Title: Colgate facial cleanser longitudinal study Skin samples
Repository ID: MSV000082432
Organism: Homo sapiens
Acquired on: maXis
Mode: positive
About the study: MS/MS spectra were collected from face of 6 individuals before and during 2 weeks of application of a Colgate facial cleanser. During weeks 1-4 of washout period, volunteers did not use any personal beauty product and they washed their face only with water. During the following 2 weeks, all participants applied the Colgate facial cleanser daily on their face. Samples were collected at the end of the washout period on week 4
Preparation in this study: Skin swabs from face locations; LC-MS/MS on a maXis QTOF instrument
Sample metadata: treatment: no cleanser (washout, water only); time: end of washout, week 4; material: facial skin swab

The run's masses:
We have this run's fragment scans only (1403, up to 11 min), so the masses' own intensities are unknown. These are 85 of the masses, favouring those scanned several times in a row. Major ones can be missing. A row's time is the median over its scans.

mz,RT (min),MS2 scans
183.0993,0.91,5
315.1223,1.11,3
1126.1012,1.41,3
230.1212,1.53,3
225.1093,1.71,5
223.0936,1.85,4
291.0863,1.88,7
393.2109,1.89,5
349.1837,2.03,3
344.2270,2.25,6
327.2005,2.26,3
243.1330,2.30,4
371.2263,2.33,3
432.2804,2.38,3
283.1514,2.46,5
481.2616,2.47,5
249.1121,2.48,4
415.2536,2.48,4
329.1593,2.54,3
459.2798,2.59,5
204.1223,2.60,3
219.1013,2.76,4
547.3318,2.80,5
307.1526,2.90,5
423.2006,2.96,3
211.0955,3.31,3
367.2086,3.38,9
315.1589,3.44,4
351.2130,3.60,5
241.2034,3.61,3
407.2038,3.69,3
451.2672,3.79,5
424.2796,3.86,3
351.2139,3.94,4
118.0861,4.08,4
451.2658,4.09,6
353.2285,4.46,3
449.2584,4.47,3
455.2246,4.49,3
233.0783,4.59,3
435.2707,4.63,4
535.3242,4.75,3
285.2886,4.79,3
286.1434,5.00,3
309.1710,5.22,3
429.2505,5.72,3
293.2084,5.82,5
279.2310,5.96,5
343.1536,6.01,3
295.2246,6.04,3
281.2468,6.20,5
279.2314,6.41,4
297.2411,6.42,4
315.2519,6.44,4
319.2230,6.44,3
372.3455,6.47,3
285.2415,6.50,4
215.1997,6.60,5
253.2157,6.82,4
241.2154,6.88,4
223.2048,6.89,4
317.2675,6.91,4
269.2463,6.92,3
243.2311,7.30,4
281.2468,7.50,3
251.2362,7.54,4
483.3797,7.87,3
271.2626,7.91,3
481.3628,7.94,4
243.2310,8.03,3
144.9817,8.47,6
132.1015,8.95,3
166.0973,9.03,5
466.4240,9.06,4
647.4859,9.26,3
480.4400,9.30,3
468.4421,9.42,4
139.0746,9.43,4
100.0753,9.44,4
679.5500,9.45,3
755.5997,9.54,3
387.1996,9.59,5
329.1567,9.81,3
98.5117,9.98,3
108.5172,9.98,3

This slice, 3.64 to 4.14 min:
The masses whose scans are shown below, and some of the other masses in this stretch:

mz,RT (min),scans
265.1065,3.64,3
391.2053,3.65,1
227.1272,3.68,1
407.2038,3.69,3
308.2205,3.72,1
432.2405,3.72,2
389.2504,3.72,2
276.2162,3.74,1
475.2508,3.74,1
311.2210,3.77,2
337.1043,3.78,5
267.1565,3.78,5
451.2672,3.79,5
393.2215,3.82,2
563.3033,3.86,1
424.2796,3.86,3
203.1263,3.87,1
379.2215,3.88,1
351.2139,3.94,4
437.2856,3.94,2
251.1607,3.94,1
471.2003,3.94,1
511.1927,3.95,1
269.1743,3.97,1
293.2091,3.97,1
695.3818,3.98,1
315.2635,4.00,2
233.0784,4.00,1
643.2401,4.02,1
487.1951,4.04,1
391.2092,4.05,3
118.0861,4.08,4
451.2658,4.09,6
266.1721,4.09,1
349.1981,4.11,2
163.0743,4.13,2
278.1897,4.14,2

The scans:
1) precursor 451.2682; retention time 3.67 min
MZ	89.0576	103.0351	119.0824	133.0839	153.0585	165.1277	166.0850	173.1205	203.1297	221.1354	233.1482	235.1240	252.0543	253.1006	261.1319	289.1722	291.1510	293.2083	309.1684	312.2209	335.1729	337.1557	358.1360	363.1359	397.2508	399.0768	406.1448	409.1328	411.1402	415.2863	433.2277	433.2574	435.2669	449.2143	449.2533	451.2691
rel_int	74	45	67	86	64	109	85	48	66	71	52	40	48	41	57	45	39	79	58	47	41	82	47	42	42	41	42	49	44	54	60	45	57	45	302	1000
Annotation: Neutral losses: H2O to 433.2574. Small ions: 165.1277 C11H17O+.

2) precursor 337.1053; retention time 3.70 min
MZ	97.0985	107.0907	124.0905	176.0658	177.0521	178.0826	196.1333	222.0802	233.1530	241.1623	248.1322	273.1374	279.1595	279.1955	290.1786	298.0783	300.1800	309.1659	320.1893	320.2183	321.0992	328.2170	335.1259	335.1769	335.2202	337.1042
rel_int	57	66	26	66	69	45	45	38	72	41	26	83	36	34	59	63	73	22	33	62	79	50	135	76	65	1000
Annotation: Best ion formula, uncertain: C18H18NaO5+. Another ion of the same compound would help confirm this.

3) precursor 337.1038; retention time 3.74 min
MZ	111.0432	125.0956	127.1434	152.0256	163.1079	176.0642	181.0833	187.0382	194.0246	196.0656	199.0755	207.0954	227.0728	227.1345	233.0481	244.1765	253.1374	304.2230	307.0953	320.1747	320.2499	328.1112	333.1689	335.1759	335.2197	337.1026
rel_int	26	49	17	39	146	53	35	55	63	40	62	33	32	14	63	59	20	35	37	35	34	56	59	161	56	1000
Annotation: Best ion formula, uncertain: C18H18NaO5+. Another ion of the same compound would help confirm this.

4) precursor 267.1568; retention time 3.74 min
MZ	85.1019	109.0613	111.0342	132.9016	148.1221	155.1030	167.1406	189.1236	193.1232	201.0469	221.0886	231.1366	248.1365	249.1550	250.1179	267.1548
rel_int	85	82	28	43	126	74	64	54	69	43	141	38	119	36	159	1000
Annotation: Neutral losses: 2 H2O to 231.1366. Small ions: 85.1019 C6H13+.

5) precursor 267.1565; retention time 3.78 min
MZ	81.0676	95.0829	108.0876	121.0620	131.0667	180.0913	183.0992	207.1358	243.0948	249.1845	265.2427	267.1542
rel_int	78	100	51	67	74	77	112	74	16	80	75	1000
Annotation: Best ion formula, uncertain: C13H24NaO4+.
Peak assignments: 267.1542 precursor; 121.0620 C6H10NaO+
Structure candidates for C13H24O4 [M+Na]+, most likely first: 8-(oxan-2-yloxy)octanoic acid, O=C(O)CCCCCCCOC1CCCCO1, p=13%; something else, p=87%

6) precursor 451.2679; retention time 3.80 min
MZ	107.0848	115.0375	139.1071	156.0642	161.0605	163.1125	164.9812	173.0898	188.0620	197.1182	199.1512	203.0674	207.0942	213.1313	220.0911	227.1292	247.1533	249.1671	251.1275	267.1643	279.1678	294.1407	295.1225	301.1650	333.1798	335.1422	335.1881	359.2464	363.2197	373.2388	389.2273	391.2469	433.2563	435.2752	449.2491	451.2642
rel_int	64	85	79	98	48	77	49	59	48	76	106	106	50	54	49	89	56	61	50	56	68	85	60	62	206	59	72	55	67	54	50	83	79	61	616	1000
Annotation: Neutral losses: H2O to 433.2563, C2H4O2 to 391.2469. Small ions: 107.0848 C8H11+.

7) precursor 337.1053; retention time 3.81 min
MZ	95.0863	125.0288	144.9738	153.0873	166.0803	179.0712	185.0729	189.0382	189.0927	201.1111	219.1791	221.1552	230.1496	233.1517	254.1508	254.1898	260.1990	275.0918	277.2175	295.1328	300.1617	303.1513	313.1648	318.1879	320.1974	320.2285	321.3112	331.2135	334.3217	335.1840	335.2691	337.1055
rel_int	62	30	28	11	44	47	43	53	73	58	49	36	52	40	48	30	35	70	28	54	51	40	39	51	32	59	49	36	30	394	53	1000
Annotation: Best ion formula, uncertain: C18H18NaO5+. Another ion of the same compound would help confirm this.

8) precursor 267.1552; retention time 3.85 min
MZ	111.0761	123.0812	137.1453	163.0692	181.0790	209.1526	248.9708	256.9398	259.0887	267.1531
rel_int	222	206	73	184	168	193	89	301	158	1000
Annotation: Best ion formula, uncertain: C13H24NaO4+. A better scan would help confirm this.

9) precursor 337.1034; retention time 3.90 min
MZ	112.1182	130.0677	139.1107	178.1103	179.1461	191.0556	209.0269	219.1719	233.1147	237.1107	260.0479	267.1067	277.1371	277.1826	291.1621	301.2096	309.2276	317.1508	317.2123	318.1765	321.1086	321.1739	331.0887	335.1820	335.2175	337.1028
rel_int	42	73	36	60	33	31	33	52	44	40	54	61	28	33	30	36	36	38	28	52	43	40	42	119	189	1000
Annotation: Best ion formula, uncertain: C18H18NaO5+. Another ion of the same compound would help confirm this.

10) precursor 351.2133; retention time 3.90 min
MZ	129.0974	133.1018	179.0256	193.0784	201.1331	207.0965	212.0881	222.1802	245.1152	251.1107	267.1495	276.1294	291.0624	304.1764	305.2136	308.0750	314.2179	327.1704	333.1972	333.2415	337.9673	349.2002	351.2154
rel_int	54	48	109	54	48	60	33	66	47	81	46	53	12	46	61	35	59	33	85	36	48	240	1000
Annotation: Ion formula C20H31O5+; adduct and structure open. A better scan would help confirm this.

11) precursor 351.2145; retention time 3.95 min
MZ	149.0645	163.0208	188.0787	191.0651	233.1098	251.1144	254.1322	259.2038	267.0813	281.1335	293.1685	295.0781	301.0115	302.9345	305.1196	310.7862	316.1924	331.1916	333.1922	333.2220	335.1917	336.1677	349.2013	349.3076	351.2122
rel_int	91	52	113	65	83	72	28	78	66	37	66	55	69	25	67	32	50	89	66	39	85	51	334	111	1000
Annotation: Ion formula C20H31O5+; adduct and structure open. A better scan would help confirm this.

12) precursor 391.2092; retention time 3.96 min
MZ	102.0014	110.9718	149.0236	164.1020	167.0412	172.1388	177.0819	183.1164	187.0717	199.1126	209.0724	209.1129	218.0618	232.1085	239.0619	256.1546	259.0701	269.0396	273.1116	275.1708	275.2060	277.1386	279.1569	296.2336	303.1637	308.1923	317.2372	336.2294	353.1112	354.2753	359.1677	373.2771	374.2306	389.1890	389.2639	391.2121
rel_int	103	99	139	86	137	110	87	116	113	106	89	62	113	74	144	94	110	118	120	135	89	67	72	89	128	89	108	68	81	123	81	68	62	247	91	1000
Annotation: Best ion formula, uncertain: C22H31O6+. A better scan would help confirm this. Much of the strong signal is not assigned to this ion.

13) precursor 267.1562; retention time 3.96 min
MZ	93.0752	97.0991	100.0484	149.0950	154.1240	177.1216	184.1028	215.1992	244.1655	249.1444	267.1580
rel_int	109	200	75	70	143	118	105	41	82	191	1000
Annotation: Best ion formula, uncertain: C15H23O4+. A better scan would help confirm this.

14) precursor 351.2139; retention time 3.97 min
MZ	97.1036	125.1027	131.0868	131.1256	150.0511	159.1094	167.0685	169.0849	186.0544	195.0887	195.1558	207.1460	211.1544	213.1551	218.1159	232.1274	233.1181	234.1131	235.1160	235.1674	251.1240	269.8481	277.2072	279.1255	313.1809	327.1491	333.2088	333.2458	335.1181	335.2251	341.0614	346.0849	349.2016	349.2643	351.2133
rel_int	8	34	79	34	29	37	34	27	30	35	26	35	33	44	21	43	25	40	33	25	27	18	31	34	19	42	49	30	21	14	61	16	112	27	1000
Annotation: Best ion formula, uncertain: C20H31O5+. A better scan would help confirm this.

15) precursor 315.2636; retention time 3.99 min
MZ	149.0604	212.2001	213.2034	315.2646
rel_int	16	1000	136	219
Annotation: [M+H]+ of C17H34N2O3; best candidate, uncertain: 2-[3-(decanoylamino)propyl-dimethylazaniumyl]acetate, CCCCCCCCCC(=O)NCCC[N+](C)(C)CC(=O)[O-].
Peak assignments: 315.2646 precursor; 212.2001 C13H26NO+
Structure candidates for C17H34N2O3 [M+H]+, most likely first: 2-[3-(decanoylamino)propyl-dimethylazaniumyl]acetate, CCCCCCCCCC(=O)NCCC[N+](C)(C)CC(=O)[O-], p=68%; something else, p=32%

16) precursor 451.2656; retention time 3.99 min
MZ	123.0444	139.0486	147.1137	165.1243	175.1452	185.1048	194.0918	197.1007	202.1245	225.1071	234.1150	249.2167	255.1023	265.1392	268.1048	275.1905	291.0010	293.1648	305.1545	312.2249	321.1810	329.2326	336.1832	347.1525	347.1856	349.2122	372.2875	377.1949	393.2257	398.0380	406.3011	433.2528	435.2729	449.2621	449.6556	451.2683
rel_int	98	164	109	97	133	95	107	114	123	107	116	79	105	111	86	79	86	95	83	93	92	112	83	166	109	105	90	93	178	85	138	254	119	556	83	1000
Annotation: Neutral losses: H2O to 433.2528. Small ions: 123.0444 C7H7O2+.

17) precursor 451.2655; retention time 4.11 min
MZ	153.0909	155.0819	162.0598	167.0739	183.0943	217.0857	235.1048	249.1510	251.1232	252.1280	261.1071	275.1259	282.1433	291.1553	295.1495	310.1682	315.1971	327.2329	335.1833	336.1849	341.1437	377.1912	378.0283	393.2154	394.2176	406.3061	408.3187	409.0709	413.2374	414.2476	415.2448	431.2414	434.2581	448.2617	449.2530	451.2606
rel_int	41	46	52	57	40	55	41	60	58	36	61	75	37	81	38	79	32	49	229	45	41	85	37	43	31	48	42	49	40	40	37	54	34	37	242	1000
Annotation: Best ion formula, uncertain: C23H40NaO7+.

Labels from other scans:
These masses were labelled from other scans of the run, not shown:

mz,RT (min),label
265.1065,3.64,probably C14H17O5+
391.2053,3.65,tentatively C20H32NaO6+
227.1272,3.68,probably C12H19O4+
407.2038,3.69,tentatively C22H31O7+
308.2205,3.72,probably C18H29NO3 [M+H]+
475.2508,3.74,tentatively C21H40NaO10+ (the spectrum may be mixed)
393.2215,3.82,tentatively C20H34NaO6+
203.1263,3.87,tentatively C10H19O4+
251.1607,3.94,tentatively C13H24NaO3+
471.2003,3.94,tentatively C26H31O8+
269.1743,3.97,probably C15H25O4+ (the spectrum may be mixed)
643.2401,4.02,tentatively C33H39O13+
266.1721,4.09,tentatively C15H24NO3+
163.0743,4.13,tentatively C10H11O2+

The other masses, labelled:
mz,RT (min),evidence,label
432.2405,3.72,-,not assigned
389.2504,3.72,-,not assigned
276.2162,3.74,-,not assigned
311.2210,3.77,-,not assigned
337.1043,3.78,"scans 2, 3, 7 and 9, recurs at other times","tentatively C18H18NaO5+ (perhaps background, or a peak's tail)"
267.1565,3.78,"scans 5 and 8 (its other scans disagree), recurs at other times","tentatively C13H24NaO4+ (perhaps background, or a peak's tail)"
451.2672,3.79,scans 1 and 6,not assigned
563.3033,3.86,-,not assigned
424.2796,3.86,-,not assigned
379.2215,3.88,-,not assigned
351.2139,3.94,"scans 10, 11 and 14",probably C20H31O5+
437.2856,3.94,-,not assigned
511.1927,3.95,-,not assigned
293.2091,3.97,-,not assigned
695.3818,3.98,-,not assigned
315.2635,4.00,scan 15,"tentatively 2-[3-(decanoylamino)propyl-dimethylazaniumyl]acetate, C17H34N2O3 [M+H]+, usually a lab contaminant"
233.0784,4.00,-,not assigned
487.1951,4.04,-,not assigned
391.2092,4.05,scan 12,tentatively C22H31O6+ (the spectrum may be mixed)
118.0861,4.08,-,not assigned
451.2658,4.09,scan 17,tentatively C23H40NaO7+
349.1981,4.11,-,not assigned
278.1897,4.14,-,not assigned